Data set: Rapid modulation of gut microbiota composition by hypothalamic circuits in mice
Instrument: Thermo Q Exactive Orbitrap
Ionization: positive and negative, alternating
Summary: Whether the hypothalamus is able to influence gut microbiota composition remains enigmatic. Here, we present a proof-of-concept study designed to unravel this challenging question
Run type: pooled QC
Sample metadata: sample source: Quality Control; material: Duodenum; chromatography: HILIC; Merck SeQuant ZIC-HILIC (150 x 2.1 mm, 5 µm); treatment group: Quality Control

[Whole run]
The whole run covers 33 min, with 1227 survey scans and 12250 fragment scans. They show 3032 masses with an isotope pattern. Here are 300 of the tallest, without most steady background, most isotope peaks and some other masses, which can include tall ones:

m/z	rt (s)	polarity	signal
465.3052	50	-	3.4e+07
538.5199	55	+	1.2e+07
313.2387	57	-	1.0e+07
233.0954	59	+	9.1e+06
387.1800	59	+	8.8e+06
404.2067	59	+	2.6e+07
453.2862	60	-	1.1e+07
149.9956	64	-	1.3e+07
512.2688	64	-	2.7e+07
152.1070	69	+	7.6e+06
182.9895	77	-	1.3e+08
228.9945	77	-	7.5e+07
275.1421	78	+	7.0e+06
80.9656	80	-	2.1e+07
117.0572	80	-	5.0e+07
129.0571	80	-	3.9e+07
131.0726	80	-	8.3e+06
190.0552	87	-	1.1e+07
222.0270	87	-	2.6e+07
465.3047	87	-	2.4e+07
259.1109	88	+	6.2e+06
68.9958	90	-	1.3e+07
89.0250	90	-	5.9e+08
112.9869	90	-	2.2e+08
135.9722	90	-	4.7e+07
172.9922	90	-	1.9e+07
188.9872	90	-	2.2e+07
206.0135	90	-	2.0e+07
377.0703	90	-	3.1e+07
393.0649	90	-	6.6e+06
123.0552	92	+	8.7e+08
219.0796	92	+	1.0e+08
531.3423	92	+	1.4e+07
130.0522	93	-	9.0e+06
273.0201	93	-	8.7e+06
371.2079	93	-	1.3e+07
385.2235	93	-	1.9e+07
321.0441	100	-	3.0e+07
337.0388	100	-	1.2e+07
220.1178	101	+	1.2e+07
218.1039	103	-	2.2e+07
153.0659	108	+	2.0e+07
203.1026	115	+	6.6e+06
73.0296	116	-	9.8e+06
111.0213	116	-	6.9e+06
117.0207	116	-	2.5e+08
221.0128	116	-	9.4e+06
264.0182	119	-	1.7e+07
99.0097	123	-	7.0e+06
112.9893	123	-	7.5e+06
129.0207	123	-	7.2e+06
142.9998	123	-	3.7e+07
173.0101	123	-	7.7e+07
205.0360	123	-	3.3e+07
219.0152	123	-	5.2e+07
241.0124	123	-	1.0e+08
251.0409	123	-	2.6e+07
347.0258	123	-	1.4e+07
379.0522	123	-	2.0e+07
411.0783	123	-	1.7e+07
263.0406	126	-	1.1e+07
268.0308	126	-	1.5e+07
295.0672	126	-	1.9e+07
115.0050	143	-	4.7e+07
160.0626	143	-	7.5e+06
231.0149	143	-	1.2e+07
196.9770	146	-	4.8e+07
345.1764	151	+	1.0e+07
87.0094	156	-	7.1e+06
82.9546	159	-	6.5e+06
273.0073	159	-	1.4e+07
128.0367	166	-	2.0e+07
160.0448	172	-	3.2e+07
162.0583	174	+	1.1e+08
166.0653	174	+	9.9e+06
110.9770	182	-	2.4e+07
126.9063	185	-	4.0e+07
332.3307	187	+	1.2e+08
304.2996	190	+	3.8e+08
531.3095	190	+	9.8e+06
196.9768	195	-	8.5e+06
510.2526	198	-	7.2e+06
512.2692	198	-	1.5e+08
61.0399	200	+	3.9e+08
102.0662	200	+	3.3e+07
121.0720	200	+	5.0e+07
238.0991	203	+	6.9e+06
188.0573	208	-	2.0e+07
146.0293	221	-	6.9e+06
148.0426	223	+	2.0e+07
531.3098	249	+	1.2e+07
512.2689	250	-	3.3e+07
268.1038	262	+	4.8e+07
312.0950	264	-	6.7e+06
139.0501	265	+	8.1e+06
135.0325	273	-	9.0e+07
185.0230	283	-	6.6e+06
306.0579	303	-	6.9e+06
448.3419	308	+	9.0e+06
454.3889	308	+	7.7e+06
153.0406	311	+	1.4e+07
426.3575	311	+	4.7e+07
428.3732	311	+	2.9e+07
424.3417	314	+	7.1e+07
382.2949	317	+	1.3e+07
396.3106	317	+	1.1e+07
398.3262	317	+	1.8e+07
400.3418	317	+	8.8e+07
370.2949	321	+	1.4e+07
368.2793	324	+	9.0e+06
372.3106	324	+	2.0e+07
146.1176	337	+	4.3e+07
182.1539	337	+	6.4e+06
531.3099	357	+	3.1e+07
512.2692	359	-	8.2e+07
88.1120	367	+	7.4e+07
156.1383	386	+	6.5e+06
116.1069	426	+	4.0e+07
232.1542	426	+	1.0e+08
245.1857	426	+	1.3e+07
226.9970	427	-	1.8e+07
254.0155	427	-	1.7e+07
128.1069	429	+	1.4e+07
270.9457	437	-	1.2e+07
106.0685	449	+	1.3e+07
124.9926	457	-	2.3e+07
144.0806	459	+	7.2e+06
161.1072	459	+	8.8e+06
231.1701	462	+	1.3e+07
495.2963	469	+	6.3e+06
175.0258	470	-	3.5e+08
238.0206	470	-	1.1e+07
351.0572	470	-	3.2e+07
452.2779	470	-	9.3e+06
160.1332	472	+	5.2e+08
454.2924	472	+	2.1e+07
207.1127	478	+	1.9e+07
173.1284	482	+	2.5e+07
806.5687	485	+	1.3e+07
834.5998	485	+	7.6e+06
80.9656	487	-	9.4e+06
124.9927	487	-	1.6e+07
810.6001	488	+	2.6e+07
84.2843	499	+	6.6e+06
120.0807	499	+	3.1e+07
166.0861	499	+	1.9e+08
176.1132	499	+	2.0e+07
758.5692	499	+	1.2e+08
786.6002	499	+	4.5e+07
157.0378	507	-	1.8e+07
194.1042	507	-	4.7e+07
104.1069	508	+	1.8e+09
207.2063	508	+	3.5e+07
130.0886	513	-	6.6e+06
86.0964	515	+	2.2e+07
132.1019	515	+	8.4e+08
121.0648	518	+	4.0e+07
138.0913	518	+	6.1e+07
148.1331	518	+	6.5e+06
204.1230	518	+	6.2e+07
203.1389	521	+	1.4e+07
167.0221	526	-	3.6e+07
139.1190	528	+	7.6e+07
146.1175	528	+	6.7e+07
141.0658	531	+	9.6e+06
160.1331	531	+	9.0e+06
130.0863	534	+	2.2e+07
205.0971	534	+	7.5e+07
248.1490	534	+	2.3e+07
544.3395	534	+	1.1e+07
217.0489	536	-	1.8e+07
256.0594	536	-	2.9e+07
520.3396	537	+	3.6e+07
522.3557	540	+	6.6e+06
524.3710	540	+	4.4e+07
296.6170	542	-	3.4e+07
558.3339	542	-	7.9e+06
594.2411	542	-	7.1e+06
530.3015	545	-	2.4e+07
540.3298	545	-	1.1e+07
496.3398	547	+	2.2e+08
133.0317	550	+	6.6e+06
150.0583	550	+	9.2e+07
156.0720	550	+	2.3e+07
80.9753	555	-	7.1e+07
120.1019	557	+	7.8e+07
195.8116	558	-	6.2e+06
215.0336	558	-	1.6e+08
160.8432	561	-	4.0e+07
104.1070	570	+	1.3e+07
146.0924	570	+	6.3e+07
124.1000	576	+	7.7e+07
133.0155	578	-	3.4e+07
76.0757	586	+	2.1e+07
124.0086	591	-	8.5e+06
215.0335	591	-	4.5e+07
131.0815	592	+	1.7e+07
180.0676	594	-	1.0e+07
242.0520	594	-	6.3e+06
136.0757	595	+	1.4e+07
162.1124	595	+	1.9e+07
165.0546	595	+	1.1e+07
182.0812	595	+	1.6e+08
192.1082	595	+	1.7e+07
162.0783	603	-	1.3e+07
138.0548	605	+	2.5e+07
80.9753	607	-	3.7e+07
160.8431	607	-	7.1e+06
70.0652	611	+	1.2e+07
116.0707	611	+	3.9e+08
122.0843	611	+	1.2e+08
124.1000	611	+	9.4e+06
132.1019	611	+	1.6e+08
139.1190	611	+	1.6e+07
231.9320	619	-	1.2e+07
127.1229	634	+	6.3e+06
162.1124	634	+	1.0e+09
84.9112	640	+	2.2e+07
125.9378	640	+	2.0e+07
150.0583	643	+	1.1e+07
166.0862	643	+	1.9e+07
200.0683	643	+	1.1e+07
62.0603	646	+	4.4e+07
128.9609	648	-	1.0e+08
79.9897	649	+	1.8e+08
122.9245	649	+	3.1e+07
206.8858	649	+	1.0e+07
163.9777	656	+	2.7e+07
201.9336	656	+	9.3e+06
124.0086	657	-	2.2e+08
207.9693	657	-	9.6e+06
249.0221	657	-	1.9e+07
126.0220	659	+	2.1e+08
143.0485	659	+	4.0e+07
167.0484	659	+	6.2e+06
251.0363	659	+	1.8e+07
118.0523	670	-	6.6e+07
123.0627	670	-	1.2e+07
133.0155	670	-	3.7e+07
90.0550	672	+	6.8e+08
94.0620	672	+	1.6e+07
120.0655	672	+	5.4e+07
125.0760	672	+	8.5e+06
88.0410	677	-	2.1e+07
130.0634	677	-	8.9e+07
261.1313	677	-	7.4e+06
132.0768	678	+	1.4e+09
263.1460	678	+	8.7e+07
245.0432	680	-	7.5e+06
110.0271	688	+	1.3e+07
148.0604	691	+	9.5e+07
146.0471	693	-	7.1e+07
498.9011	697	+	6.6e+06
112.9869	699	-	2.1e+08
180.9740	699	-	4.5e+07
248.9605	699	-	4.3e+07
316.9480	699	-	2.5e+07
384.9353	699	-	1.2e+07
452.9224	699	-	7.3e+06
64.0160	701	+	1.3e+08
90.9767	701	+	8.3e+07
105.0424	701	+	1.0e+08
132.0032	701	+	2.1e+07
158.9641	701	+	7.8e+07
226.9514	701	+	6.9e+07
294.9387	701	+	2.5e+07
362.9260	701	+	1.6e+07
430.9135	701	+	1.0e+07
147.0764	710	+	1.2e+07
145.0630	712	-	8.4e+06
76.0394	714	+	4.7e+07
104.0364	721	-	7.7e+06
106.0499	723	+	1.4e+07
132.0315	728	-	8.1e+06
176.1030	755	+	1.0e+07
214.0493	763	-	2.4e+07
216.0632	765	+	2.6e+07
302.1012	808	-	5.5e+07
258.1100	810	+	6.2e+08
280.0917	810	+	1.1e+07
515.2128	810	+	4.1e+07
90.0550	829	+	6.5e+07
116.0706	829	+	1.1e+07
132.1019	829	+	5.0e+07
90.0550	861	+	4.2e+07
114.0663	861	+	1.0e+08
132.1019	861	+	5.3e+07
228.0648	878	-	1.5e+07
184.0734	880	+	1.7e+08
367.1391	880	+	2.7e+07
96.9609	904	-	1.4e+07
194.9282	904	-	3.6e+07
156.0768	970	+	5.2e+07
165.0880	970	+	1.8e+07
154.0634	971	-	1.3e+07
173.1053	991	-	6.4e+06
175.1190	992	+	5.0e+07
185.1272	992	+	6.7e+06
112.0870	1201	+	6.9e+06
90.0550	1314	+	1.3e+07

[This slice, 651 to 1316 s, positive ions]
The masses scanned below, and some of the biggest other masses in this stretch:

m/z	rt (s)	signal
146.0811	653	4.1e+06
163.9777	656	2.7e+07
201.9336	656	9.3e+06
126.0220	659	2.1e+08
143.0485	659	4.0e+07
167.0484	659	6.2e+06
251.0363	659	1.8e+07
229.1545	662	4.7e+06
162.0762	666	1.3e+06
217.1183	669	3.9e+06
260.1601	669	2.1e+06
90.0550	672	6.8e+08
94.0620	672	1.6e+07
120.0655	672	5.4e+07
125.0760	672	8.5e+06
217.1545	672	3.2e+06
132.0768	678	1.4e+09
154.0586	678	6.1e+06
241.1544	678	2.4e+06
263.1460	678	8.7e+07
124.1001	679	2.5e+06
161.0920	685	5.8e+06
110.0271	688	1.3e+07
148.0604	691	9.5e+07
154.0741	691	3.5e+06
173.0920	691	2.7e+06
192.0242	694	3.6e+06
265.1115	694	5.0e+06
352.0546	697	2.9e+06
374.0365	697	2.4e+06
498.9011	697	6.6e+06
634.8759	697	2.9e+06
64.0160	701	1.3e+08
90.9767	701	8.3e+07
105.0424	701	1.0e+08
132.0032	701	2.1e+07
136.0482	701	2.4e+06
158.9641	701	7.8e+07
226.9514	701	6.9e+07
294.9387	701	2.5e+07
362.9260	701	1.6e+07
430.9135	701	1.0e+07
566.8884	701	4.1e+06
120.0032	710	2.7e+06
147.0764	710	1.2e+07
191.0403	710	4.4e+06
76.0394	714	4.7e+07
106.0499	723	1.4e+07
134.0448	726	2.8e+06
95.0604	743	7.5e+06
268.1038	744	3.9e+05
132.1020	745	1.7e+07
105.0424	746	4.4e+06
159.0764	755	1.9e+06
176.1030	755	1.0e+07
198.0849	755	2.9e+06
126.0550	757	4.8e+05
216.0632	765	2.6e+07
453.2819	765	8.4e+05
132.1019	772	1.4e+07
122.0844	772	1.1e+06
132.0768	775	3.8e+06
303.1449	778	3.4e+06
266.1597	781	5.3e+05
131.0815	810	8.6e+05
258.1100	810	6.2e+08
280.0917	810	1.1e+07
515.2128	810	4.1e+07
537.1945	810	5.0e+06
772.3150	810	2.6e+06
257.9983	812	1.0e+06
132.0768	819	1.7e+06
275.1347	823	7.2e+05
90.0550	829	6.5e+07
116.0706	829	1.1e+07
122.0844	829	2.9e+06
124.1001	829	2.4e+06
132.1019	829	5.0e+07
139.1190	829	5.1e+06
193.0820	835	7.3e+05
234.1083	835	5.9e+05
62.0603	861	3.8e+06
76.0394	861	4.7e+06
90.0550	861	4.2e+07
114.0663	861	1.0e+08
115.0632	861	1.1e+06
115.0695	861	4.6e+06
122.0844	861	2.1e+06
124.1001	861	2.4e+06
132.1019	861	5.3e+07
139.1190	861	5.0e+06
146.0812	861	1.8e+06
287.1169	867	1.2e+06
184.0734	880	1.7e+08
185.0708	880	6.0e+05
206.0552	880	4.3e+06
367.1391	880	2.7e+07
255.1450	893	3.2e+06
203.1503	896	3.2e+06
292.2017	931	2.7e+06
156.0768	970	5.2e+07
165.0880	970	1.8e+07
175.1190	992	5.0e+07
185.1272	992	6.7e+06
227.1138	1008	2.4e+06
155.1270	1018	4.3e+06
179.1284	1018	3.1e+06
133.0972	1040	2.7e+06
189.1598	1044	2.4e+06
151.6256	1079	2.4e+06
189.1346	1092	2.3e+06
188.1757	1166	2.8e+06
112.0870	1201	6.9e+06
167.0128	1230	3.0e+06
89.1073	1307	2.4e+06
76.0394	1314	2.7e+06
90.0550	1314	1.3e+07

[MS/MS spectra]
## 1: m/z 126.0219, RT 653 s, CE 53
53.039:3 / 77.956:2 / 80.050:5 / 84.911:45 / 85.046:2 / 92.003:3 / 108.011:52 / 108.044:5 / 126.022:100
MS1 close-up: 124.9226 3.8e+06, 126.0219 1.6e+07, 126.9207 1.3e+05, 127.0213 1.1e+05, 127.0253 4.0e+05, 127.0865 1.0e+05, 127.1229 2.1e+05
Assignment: The ion is C2H8NO3S+. Class: Organic sulfonic acids and derivatives. Possibly formed in the source.
Peaks: 108.011 C2H6NO2S+ loss of H2O; 126.022 C2H8NO3S+ (precursor)

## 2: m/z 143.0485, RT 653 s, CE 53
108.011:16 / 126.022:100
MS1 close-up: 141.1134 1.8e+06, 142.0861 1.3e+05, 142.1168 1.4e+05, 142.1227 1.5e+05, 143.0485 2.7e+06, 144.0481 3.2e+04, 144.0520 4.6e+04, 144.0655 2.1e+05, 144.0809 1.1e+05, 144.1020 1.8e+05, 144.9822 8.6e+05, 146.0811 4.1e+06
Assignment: [M+NH4]+ of C2H7NO3S, probably Taurine, NCCS(=O)(=O)O.
Peaks: 108.011 C2H6NO2S+ loss of H2O + NH3; 126.022 C2H8NO3S+ loss of NH3
Chance of each structure for C2H7NO3S [M+NH4]+: 0.78 Taurine, NCCS(=O)(=O)O; 0.22 something else

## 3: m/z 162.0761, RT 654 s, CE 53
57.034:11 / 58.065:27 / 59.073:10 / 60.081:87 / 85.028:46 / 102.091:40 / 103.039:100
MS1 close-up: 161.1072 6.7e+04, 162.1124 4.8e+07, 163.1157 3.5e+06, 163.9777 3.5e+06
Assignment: The ion is C6H12NO4+.
Peaks: 57.034 C3H5O+ loss of C3H7NO3; 58.065 C3H8N+ loss of C3H4O4; 60.081 C3H10N+ loss of C3H2O4; 85.028 C4H5O2+ loss of C2H7NO2; 103.039 C4H7O3+ loss of C2H5NO
Chance of each structure for C6H11NO4 [M+H]+: 0.05 3-aminoadipic acid, NC(CCC(=O)O)CC(=O)O; 0.04 Aminoadipate, NC(CCCC(=O)O)C(=O)O; 0.04 6-amino-4-hydroxy-6-oxohexanoic acid, NC(=O)CC(O)CCC(=O)O; 0.87 something else

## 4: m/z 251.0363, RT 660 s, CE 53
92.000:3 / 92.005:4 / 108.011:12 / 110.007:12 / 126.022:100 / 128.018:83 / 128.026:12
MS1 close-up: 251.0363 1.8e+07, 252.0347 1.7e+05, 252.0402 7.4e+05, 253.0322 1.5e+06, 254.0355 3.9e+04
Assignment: Appears at about the same time as scan 2, and the two masses fit one molecule, C2H7NO3S, as [M+NH4]+ there and [2M+H]+ here. The ion is then C4H15N2O6S2+.
Peaks: 108.011 C2H6NO2S+; 126.022 C2H8NO3S+ loss of C2H7NO3S

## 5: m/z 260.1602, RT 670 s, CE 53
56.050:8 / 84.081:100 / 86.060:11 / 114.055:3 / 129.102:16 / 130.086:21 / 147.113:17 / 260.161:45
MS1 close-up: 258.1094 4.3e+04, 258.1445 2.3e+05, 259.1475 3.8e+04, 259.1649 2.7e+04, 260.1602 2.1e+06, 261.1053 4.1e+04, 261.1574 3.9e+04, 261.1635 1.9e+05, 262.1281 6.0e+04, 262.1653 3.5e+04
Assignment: Likely formula C11H21N3O4 ([M+H]+, ion C11H22N3O4+). Class: Carboxylic acids and derivatives.
Peaks: 56.050 C3H6N+; 84.081 C5H10N+ loss of C6H12N2O4; 86.060 C4H8NO+ loss of C7H14N2O3; 129.102 C6H13N2O+ loss of C5H9NO3; 130.086 C6H12NO2+ loss of C5H10N2O2; 147.113 C6H15N2O2+ loss of C5H7NO2; 260.161 C11H22N3O4+ (precursor)
Chance of each structure for C11H21N3O4 [M+H]+: 0.16 CC(=O)NC(C)C(=O)NC(CCCCN)C(=O)O (in silico); 0.84 something else

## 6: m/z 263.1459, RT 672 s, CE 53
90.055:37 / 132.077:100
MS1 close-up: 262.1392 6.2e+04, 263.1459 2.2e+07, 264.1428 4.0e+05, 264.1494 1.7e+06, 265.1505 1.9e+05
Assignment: The ion is C8H19N6O4+. Class: Carboxylic acids and derivatives.
Peaks: 90.055 C3H8NO2+ loss of C5H11N5O2; 132.077 C4H10N3O2+ loss of C4H9N3O2

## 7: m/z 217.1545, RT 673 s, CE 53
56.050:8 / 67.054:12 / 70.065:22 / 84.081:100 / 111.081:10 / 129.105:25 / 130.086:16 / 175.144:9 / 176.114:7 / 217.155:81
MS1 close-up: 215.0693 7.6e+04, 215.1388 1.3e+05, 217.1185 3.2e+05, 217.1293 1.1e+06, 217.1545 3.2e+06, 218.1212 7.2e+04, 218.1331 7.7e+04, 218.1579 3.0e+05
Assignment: Likely formula C10H20N2O3 ([M+H]+, ion C10H21N2O3+). Class: Carboxylic acids and derivatives.
Peaks: 56.050 C3H6N+ loss of C7H15NO3; 67.054 C5H7+ loss of C5H14N2O3; 70.065 C4H8N+ loss of C6H13NO3; 84.081 C5H10N+ loss of C5H11NO3; 111.081 C7H11O+ loss of C3H10N2O2; 130.086 C6H12NO2+ loss of C4H9NO; 175.144 C8H19N2O2+ loss of C2H2O; 217.155 C10H21N2O3+ (precursor)
Chance of each structure for C10H20N2O3 [M+H]+: 0.48 N2-acetyl,N6,N6-dimethyllysine, CC(=O)NC(CCCCN(C)C)C(=O)O; 0.52 something else

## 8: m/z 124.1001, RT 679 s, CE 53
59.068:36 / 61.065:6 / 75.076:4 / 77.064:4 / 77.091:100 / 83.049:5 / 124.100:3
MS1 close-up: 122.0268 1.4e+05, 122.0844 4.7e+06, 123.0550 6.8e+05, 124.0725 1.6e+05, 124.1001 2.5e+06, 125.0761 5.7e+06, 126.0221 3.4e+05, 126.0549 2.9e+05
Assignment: Unassigned.

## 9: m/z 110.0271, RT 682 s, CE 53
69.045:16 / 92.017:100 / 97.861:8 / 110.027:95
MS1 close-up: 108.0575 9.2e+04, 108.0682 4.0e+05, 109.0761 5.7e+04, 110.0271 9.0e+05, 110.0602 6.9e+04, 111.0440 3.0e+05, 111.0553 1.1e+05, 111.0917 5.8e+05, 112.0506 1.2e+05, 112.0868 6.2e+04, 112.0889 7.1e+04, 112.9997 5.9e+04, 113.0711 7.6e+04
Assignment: Likely formula C2H7NO2S ([M+H]+, ion C2H8NO2S+).
Peaks: 92.017 C2H6NOS+ loss of H2O; 110.027 C2H8NO2S+ (precursor)
Chance of each structure for C2H7NO2S [M+H]+: 0.21 Hypotaurine, NCCS(=O)O; 0.79 something else

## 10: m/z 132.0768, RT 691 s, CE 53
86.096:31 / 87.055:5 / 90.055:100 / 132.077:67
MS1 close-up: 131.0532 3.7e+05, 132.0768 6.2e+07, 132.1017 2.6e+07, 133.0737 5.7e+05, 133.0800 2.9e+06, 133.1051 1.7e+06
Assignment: [M+H]+ of C4H9N3O2, probably Creatine, CN(CC(=O)O)C(=N)N. Class: Carboxylic acids and derivatives.
Peaks: 87.055 C3H7N2O+ loss of CH3NO; 90.055 C3H8NO2+ loss of CH2N2; 132.077 C4H10N3O2+ (precursor)
Chance of each structure for C4H9N3O2 [M+H]+: 0.89 Creatine, CN(CC(=O)O)C(=N)N; 0.11 something else

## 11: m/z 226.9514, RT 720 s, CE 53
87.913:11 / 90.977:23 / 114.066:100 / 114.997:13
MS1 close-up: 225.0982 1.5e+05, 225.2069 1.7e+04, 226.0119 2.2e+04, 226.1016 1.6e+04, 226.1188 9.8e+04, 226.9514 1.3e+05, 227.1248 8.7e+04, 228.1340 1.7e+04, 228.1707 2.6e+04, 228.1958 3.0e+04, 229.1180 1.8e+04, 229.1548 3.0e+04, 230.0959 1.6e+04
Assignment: Likely salt cluster ion. This scan alone may not settle the call.

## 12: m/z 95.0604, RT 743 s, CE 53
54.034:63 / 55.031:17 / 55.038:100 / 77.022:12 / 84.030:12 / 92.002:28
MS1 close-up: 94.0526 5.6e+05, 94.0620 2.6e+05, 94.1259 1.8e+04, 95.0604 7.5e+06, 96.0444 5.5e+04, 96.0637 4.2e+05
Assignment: The ion is C5H7N2+. Much of the strong signal is not assigned to this ion.

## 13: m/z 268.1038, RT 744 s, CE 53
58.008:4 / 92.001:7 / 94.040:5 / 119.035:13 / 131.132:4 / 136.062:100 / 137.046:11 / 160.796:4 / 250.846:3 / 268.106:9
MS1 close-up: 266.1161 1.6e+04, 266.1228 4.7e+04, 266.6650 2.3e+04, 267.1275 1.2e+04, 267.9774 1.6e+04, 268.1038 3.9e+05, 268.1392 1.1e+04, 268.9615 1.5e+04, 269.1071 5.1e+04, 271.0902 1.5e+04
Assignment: [M+H]+ of C10H13N5O4, probably Adenosine, Nc1ncnc2c1ncn2C1OC(CO)C(O)C1O. Class: Purine nucleosides.
Peaks: 94.040 C4H4N3+ loss of C6H10N2O4; 119.035 C5H3N4+ loss of C5H11NO4; 136.062 C5H6N5+ protonated adenine; 137.046 C5H5N4O+ loss of C5H9NO3; 268.106 C10H14N5O4+ (precursor)
Chance of each structure for C10H13N5O4 [M+H]+: 0.83 Adenosine, Nc1ncnc2c1ncn2C1OC(CO)C(O)C1O; 0.17 something else

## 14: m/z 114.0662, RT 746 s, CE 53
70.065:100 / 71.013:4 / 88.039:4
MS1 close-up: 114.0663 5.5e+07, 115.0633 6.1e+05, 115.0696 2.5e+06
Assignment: Likely formula C4H7N3O ([M+H]+, ion C4H8N3O+).

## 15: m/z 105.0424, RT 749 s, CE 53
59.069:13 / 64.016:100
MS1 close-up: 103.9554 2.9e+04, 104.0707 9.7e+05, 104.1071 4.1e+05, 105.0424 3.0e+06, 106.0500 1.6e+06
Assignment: Best ion formula, uncertain: C4H6N2Na+.
Peaks: 64.016 C2H3NNa+ loss of C2H3N

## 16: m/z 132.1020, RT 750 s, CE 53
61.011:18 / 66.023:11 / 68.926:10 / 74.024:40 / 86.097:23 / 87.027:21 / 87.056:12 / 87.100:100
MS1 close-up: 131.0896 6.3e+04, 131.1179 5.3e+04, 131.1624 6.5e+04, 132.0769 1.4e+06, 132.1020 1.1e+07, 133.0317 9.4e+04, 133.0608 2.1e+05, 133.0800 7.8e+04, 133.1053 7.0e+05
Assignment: Likely formula C6H13NO2 ([M+H]+, ion C6H14NO2+). Much of the strong signal is not assigned to this ion.

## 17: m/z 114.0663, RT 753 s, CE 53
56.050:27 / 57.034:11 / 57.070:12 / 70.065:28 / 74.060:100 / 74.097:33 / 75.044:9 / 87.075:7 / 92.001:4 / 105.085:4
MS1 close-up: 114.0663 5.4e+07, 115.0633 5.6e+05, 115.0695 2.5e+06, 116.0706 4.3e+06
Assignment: The ion is C4H8N3O+. This scan alone may not settle the call.
Peaks: 56.050 C3H6N+ loss of CH2N2O; 57.034 C3H5O+ loss of CH3N3; 74.060 C3H8NO+ loss of CN2

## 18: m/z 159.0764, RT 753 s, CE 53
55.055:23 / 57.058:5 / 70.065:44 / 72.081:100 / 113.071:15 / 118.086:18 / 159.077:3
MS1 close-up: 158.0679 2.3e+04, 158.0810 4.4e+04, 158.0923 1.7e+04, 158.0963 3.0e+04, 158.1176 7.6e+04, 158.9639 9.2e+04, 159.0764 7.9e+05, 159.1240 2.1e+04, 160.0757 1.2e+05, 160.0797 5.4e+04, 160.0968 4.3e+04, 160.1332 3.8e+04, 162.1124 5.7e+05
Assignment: The ion is C6H11N2O3+.
Peaks: 55.055 C4H7+ loss of C2H4N2O3; 70.065 C4H8N+ loss of C2H3NO3; 72.081 C4H10N+ loss of C2HNO3; 113.071 C5H9N2O+ loss of CH2O2; 159.077 C6H11N2O3+ (precursor)

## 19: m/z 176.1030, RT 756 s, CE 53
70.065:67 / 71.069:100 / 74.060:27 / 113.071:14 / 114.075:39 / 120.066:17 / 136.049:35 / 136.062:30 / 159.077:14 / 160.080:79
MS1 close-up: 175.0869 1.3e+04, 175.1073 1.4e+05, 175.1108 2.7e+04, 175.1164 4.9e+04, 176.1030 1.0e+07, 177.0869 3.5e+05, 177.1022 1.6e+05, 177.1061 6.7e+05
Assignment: The ion is C6H14N3O3+. Much of the strong signal is not assigned to this ion.

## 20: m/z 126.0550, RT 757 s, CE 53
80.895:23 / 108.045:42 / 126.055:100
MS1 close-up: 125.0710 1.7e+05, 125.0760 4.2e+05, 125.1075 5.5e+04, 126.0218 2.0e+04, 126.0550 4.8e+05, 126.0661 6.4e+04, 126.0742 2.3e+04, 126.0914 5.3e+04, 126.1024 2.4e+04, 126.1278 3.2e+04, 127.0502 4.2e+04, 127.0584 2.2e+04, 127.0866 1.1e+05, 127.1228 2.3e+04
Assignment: Likely formula C6H7NO2 ([M+H]+, ion C6H8NO2+). This scan alone may not settle the call.
Peaks: 108.045 C6H6NO+ loss of H2O; 126.055 C6H8NO2+ (precursor)
Chance of each structure for C6H7NO2 [M+H]+: 0.06 4-Aminocatechol, Nc1ccc(O)c(O)c1; 0.04 3-aminobenzene-1,2-diol, Nc1cccc(O)c1O; 0.90 something else

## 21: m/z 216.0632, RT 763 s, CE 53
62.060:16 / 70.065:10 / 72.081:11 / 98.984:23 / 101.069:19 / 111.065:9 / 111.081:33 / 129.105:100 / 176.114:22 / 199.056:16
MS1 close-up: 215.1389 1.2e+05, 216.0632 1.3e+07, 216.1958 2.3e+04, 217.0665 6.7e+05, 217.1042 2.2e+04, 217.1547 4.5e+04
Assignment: Best ion formula, uncertain: C5H15NO6P+. Much of the strong signal is not assigned to this ion.

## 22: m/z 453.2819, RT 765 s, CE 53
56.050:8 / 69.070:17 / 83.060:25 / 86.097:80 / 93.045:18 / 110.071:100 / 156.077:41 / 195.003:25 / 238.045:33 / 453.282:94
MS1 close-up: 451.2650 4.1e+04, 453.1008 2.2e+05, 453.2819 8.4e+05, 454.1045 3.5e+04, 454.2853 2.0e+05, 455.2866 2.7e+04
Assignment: The ion is C21H37N6O5+. Class: Polypeptides.
Peaks: 56.050 C3H6N+; 69.070 C5H9+; 83.060 C4H7N2+; 86.097 C5H12N+; 93.045 C5H5N2+; 110.071 C5H8N3+; 156.077 C6H10N3O2+; 238.045 C9H8N3O5+; 453.282 C21H37N6O5+ (precursor)

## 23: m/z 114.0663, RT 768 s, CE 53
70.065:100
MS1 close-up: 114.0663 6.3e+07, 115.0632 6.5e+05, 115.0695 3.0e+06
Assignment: The ion is C4H8N3O+.

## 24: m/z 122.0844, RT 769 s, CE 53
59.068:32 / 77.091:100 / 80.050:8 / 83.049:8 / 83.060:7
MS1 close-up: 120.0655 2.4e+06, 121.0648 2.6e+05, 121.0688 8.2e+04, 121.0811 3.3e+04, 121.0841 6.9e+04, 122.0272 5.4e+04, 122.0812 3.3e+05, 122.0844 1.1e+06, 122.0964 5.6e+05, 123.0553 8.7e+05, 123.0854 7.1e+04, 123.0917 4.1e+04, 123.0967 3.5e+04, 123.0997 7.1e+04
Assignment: Low-mass fragments fit 83.060 C4H7N2+, 80.050 C5H6N+.

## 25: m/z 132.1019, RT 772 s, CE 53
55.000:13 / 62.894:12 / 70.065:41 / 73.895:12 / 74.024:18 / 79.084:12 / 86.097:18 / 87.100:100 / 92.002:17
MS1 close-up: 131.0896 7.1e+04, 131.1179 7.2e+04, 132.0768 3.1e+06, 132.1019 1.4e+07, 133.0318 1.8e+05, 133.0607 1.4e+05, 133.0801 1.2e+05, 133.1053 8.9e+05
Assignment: Likely formula C6H13NO2 ([M+H]+, ion C6H14NO2+). Much of the strong signal is not assigned to this ion.

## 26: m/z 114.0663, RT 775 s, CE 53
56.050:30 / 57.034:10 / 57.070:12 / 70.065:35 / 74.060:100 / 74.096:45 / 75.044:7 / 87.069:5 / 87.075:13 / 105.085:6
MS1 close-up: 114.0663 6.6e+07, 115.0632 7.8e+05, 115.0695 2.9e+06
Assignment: The ion is C4H8N3O+. This scan alone may not settle the call.
Peaks: 56.050 C3H6N+ loss of CH2N2O; 57.034 C3H5O+ loss of CH3N3; 74.060 C3H8NO+ loss of CN2

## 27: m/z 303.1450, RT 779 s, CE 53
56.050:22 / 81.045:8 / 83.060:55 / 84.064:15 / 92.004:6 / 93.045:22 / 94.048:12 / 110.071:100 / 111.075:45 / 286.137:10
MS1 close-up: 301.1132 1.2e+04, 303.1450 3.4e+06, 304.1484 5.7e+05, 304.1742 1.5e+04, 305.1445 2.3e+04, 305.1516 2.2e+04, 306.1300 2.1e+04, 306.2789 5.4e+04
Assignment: Likely formula C15H18N4O3 ([M+H]+, ion C15H19N4O3+). Class: Carboxylic acids and derivatives.
Peaks: 56.050 C3H6N+; 81.045 C4H5N2+; 83.060 C4H7N2+; 93.045 C5H5N2+; 110.071 C5H8N3+ loss of C10H11NO3
Chance of each structure for C15H18N4O3 [M+H]+: 0.15 Histidinyl-Phenylalanine, NC(Cc1cnc[nH]1)C(=O)NC(Cc1ccccc1)C(=O)O; 0.85 something else

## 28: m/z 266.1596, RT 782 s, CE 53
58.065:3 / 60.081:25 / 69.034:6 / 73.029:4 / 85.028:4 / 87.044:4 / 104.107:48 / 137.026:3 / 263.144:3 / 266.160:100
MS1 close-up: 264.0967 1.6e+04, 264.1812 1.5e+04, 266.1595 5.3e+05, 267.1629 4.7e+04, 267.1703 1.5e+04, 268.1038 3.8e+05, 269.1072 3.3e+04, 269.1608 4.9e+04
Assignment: The ion is C11H24NO6+. Class: Organooxygen compounds.
Peaks: 58.065 C3H8N+; 60.081 C3H10N+; 69.034 C4H5O+; 73.029 C3H5O2+ loss of C8H19NO4; 85.028 C4H5O2+; 87.044 C4H7O2+ loss of C7H17NO4; 104.107 C5H14NO+ loss of C6H10O5; 266.160 C11H24NO6+ (precursor)

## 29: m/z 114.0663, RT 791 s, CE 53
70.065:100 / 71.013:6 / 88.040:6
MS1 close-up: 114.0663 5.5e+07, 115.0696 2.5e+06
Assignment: The ion is C4H8N3O+. Possibly formed in the source.

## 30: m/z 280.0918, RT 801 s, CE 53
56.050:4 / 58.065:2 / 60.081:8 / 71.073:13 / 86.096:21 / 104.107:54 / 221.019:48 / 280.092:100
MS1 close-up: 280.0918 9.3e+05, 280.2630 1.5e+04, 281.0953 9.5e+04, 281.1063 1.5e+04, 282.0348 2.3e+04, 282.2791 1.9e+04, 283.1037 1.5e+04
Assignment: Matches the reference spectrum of Glycero-3-phosphocholine. Formula C8H20NO6P, ion [M+Na]+, structure C[N+](C)(C)CCOP(=O)([O-])OCC(O)CO. (Lipids and lipid-like molecules / Glycerophospholipids).
Peaks: 58.065 C3H8N+ dimethyliminium; 60.081 C3H10N+ protonated trimethylamine; 86.096 C5H12N+ loss of C3H8NaO6P; 104.107 C5H14NO+ choline; 221.019 C5H11NaO6P+ loss of C3H9N; 280.092 C8H20NNaO6P+ (precursor)

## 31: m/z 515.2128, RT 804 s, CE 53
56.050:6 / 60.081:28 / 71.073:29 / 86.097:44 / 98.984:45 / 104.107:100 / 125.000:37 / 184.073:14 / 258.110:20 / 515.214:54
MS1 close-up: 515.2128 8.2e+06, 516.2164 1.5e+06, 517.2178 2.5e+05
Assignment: Elutes with scan 30, and the two masses fit one molecule, C8H20NO6P, as [M+Na]+ there and [2M+H]+ here. So this ion is probably C16H41N2O12P2+.
Peaks: 56.050 C3H6N+; 60.081 C3H10N+; 86.097 C5H12N+; 98.984 H4O4P+; 104.107 C5H14NO+; 125.000 C2H6O4P+; 184.073 C5H15NO4P+; 258.110 C8H21NO6P+; 515.214 C16H41N2O12P2+ (precursor)

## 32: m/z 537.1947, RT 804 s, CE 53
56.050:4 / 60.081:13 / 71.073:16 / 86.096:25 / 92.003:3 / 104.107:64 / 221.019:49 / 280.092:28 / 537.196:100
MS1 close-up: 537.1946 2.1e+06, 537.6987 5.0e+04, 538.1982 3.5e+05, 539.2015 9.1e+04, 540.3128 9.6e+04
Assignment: Appears at about the same time as scan 30, and the two masses fit one molecule, C8H20NO6P, as [M+Na]+ there and [2M+Na]+ here. The ion is then C16H40N2NaO12P2+.
Peaks: 56.050 C3H6N+; 60.081 C3H10N+; 86.096 C5H12N+; 104.107 C5H14NO+; 280.092 C8H20NNaO6P+; 537.196 C16H40N2NaO12P2+ (precursor)

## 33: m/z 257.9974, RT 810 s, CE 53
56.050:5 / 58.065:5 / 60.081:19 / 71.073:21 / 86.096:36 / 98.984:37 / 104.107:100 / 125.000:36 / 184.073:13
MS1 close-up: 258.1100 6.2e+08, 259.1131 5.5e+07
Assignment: Low-mass fragments fit 56.050 C3H6N+. The spectrum may be mixed.

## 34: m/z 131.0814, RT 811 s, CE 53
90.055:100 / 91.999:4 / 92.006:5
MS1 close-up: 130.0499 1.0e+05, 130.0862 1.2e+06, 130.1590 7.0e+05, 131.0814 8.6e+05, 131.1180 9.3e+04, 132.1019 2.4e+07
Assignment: The ion is C5H11N2O2+. Class: Carboxylic acids and derivatives.
Peaks: 90.055 C3H8NO2+ loss of C2H3N

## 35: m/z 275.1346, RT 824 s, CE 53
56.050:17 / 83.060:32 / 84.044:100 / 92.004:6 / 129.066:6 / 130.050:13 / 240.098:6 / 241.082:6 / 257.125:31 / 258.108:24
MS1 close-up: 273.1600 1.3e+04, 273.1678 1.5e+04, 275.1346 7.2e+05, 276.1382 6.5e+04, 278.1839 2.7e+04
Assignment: Likely formula C10H18N4O5 ([M+H]+, ion C10H19N4O5+). Class: Carboxylic acids and derivatives.
Peaks: 56.050 C3H6N+; 83.060 C4H7N2+ loss of C6H12N2O5; 84.044 C4H6NO+ loss of C6H13N3O4; 129.066 C5H9N2O2+ loss of C5H10N2O3; 130.050 C5H8NO3+ loss of C5H11N3O2; 240.098 C10H14N3O4+ loss of H2O + NH3; 257.125 C10H17N4O4+ loss of H2O; 258.108 C10H16N3O5+ loss of NH3
Chance of each structure for C10H18N4O5 [M+H]+: 0.18 H-Gln-Gln-OH, NC(=O)CCC(N)C(=O)NC(CCC(N)=O)C(=O)O; 0.03 Glutaminyl-Gamma-glutamate, NC(=O)CCC(N)C(=O)NC(=O)CCC(N)C(=O)O; 0.79 something else

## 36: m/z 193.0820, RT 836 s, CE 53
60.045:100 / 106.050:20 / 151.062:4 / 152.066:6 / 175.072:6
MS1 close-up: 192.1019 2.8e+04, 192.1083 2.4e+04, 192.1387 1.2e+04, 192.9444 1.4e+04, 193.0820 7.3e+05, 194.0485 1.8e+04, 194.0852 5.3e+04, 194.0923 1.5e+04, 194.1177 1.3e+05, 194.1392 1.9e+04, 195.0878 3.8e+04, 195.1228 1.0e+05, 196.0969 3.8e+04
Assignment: The ion is C6H13N2O5+. Class: Carboxylic acids and derivatives. Possibly formed in the source.
Peaks: 60.045 C2H6NO+ loss of C4H7NO4; 106.050 C3H8NO3+ loss of C3H5NO2; 175.072 C6H11N2O4+ loss of H2O

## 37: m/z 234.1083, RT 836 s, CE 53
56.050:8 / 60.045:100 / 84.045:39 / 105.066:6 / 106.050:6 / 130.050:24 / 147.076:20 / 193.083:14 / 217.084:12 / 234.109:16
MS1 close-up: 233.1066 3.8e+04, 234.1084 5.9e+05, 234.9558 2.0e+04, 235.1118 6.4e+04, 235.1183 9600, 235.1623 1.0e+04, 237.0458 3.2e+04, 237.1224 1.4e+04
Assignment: Likely formula C8H15N3O5 ([M+H]+, ion C8H16N3O5+). Class: Carboxylic acids and derivatives.
Peaks: 56.050 C3H6N+ loss of C5H10N2O5; 60.045 C2H6NO+ loss of C6H10N2O4; 84.045 C4H6NO+ loss of C4H10N2O4; 105.066 C3H9N2O2+ loss of C5H7NO3; 106.050 C3H8NO3+ loss of C5H8N2O2; 130.050 C5H8NO3+ loss of C3H8N2O2; 147.076 C5H11N2O3+ loss of C3H5NO2; 193.083 C6H13N2O5+ loss of C2H3N; 234.109 C8H16N3O5+ (precursor)
Chance of each structure for C8H15N3O5 [M+H]+: 0.31 Ser-Gln, NC(=O)CCC(NC(=O)C(N)CO)C(=O)O; 0.04 Serinyl-Gamma-glutamate, NC(CCC(=O)NC(=O)C(N)CO)C(=O)O; 0.65 something else

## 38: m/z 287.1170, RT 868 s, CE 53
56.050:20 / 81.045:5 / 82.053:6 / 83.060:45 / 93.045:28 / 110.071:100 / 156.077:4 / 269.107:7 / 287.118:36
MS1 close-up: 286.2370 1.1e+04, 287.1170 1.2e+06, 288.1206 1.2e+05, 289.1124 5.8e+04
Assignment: Likely formula C11H18N4O3S ([M+H]+, ion C11H19N4O3S+). Class: Carboxylic acids and derivatives.
Peaks: 56.050 C3H6N+; 81.045 C4H5N2+; 83.060 C4H7N2+; 93.045 C5H5N2+ loss of C6H14N2O3S; 110.071 C5H8N3+ loss of C6H11NO3S; 269.107 C11H17N4O2S+ loss of H2O; 287.118 C11H19N4O3S+ (precursor)

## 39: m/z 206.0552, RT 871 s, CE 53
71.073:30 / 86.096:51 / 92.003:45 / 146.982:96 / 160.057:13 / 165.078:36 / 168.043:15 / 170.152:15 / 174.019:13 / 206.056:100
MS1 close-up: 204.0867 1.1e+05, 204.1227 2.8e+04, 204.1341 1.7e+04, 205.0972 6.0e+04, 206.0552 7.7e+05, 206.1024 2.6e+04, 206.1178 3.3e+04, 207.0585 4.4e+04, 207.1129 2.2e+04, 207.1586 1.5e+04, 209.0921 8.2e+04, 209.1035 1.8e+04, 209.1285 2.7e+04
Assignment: The ion is C5H14NNaO4P+. This ion alone may not settle the call.
Peaks: 86.096 C5H12N+ loss of H2NaO4P; 146.982 C2H5NaO4P+ loss of C3H9N; 168.043 C4H11NO4P+ loss of CH3Na; 206.056 C5H14NNaO4P+ (precursor)

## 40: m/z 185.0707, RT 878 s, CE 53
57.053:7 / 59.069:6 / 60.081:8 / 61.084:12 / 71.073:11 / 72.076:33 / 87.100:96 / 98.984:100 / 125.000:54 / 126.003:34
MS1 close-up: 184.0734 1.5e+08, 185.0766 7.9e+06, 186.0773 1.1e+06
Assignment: Low-mass fragments fit 60.081 C3H10N+. The spectrum may be mixed.

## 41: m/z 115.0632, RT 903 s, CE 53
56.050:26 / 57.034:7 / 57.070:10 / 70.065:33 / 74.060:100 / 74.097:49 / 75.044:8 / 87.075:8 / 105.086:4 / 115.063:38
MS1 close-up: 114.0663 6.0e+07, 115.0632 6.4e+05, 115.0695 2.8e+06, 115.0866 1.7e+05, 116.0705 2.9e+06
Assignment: Low-mass fragments fit 75.044 C3H7O2+, 74.060 C3H8NO+, 70.065 C4H8N+, 57.070 C4H9+, 57.034 C3H5O+, 56.050 C3H6N+. The spectrum may be mixed.

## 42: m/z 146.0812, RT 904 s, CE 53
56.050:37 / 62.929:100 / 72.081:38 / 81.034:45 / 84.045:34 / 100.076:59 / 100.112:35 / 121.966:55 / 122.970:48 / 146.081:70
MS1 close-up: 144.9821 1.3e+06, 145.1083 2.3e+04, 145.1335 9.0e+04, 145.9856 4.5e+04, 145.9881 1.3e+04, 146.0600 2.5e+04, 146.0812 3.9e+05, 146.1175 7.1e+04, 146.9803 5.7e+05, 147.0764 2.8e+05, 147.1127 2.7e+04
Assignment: The ion is C6H12NO3+. This scan alone may not settle the call.

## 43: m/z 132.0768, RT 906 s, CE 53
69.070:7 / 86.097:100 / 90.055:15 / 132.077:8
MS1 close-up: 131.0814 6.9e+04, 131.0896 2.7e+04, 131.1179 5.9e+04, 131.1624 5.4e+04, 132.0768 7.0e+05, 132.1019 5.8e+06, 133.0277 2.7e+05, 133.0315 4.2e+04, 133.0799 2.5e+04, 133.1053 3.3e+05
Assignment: The ion is C4H10N3O2+. Much of the strong signal is not assigned to this ion. The spectrum may be mixed.

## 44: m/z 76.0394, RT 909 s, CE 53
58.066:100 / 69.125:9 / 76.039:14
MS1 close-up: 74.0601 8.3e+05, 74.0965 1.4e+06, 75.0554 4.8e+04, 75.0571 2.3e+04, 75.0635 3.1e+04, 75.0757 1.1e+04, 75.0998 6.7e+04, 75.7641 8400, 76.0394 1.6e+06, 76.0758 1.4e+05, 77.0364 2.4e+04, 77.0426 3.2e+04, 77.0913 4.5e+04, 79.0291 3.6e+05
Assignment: The ion is C2H6NO2+. This scan alone may not settle the call. Much of the strong signal is not assigned to this ion.

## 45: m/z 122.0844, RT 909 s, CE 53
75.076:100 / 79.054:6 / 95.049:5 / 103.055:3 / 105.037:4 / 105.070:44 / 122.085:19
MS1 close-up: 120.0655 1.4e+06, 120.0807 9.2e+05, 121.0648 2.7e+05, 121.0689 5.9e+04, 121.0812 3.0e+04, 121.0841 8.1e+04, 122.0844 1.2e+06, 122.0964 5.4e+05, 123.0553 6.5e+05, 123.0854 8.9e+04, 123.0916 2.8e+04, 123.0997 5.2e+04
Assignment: Low-mass fragments fit 79.054 C6H7+.

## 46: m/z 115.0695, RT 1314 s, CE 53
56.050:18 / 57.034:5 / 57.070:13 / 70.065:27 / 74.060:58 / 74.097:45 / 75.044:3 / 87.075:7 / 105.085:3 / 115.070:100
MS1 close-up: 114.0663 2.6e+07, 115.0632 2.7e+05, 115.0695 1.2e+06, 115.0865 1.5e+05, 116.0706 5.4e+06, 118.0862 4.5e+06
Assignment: Best ion formula, uncertain: C4H8N3O+. What was isolated is the M+1 isotope of that ion.

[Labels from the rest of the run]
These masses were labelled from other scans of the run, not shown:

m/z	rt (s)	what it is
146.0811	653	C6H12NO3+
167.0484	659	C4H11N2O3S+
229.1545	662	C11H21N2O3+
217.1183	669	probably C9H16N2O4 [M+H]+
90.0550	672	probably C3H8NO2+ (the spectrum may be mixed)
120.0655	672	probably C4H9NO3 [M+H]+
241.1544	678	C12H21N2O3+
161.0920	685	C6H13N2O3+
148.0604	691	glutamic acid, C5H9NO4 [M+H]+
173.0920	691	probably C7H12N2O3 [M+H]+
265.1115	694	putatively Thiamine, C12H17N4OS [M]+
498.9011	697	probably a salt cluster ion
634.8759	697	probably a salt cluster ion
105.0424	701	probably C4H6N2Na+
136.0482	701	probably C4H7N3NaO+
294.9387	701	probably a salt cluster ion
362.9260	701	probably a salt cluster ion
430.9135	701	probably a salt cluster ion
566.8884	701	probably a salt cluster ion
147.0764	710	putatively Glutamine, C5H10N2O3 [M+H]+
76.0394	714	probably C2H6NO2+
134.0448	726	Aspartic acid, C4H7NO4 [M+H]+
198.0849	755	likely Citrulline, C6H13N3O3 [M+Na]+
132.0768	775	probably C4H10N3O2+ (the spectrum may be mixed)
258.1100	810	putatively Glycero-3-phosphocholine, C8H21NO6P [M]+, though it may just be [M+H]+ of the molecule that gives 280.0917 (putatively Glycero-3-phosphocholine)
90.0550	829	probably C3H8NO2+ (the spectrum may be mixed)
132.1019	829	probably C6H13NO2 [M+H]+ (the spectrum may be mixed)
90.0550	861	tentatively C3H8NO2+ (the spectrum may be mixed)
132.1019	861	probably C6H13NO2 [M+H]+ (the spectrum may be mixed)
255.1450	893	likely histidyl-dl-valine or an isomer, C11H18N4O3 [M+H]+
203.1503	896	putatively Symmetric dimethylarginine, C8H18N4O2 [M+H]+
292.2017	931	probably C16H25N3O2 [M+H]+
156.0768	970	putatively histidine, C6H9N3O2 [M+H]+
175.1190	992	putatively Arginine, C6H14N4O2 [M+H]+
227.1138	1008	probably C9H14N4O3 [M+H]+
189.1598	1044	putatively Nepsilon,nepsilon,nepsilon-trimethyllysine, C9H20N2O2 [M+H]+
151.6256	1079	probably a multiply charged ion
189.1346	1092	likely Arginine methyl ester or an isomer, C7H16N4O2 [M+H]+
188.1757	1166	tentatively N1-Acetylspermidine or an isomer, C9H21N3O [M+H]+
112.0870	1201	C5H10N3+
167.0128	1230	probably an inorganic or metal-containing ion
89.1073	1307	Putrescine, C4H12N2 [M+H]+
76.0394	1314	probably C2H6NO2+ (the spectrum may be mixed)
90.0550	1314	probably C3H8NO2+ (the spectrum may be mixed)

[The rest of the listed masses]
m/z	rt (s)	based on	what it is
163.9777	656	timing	probably [M+K]+ of the molecule that gives 143.0485 (likely Taurine)
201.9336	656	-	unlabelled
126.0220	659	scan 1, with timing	probably [M+H]+ of the molecule that gives 143.0485 (likely Taurine)
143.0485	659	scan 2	likely Taurine, C2H7NO3S [M+NH4]+
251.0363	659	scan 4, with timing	probably [2M+H]+ of the molecule that gives 143.0485 (likely Taurine)
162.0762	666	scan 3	C6H12NO4+
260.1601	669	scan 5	probably C11H21N3O4 [M+H]+
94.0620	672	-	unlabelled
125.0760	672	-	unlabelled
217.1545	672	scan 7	probably C10H20N2O3 [M+H]+
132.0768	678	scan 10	likely Creatine, C4H9N3O2 [M+H]+
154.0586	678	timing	probably [M+Na]+ of the molecule that gives 132.0768 (likely Creatine)
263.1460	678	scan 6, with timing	probably [2M+H]+ of the molecule that gives 132.0768 (likely Creatine)
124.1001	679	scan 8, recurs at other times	unlabelled (perhaps background, or a peak's tail)
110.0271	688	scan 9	probably C2H7NO2S [M+H]+
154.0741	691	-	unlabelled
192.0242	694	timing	probably [M+2Na-H]+ of the molecule that gives 148.0604 (glutamic acid)
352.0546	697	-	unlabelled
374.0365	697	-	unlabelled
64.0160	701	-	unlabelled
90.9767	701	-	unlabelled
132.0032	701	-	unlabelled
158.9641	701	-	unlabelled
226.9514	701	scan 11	probably a salt cluster ion
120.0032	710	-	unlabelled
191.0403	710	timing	probably [M+2Na-H]+ of the molecule that gives 147.0764 (putatively Glutamine)
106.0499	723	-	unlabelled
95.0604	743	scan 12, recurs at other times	probably C5H7N2+ (the spectrum may be mixed) (perhaps background, or a peak's tail)
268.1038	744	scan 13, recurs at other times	likely Adenosine, C10H13N5O4 [M+H]+ (perhaps background, or a peak's tail)
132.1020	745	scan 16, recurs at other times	probably C6H13NO2 [M+H]+ (the spectrum may be mixed) (perhaps background, or a peak's tail)
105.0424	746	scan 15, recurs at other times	tentatively C4H6N2Na+ (perhaps background, or a peak's tail)
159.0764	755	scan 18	C6H11N2O3+
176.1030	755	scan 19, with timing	probably [M+H]+ of the molecule that gives 198.0849 (likely Citrulline)
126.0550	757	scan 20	probably C6H7NO2 [M+H]+
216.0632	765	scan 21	tentatively C5H15NO6P+ (the spectrum may be mixed)
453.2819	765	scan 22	C21H37N6O5+
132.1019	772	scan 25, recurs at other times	probably C6H13NO2 [M+H]+ (the spectrum may be mixed) (perhaps background, or a peak's tail)
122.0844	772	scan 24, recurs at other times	unlabelled (perhaps background, or a peak's tail)
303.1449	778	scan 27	probably C15H18N4O3 [M+H]+
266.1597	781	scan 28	C11H24NO6+
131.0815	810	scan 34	C5H11N2O2+
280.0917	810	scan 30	putatively Glycero-3-phosphocholine, C8H20NO6P [M+Na]+
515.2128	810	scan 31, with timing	probably [2M+H]+ of the molecule that gives 280.0917 (putatively Glycero-3-phosphocholine)
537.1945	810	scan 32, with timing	probably [2M+Na]+ of the molecule that gives 280.0917 (putatively Glycero-3-phosphocholine)
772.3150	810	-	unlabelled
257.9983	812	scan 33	unlabelled
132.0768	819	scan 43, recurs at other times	probably C4H10N3O2+ (the spectrum may be mixed) (perhaps background, or a peak's tail)
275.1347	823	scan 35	probably C10H18N4O5 [M+H]+
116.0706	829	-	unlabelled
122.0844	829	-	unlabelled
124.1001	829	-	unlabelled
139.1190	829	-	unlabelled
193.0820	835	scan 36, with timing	C6H13N2O5+, probably an in-source fragment of the molecule that gives 234.1083 (C8H15N3O5)
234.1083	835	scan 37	probably C8H15N3O5 [M+H]+
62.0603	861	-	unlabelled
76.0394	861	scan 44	probably C2H6NO2+ (the spectrum may be mixed)
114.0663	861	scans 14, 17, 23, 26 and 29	probably C4H7N3O [M+H]+
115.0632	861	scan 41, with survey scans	probably an isotope peak of 114.0663
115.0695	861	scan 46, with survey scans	probably an isotope peak of 114.0663
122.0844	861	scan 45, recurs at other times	unlabelled (perhaps background, or a peak's tail)
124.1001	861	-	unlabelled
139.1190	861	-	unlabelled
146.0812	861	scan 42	probably C6H12NO3+
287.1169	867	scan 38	probably C11H18N4O3S [M+H]+
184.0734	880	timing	probably [M+H]+ of the molecule that gives 206.0552 (C5H14NO4P)
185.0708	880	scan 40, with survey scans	probably an isotope peak of 184.0734
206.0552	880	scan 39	probably C5H14NNaO4P+, which with 184.0734 and 367.1391 fits [M+Na]+ of C5H14NO4P
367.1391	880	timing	probably [2M+H]+ of the molecule that gives 206.0552 (C5H14NO4P)
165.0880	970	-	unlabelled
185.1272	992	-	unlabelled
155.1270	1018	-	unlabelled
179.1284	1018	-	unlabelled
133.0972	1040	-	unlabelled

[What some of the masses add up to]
- At 659 s, 4 masses probably come from one molecule, likely Taurine (C2H7NO3S): 143.0485 [M+NH4]+, 126.0220 [M+H]+, 163.9777 [M+K]+ and 251.0363 [2M+H]+.
- At 678 s, 3 masses probably come from one molecule, likely Creatine (C4H9N3O2): 132.0768 [M+H]+, 154.0586 [M+Na]+ and 263.1460 [2M+H]+.
- At 691 s, 2 masses probably come from one molecule, glutamic acid (C5H9NO4): 148.0604 [M+H]+ and 192.0242 [M+2Na-H]+.
- At 710 s, 2 masses probably come from one molecule, putatively Glutamine (C5H10N2O3): 147.0764 [M+H]+ and 191.0403 [M+2Na-H]+.
- At 755 s, 2 masses probably come from one molecule, likely Citrulline (C6H13N3O3): 198.0849 [M+Na]+ and 176.1030 [M+H]+.
- At 810 s, 3 masses probably come from one molecule, putatively Glycero-3-phosphocholine (C8H20NO6P): 280.0917 [M+Na]+, 515.2128 [2M+H]+ and 537.1945 [2M+Na]+.
- At 835 s, 2 masses probably come from one molecule, C8H15N3O5: 234.1083 [M+H]+ and 193.0820 fragment.
- At 880 s, 3 masses probably come from one molecule, C5H14NO4P: 206.0552 [M+Na]+, 184.0734 [M+H]+ and 367.1391 [2M+H]+.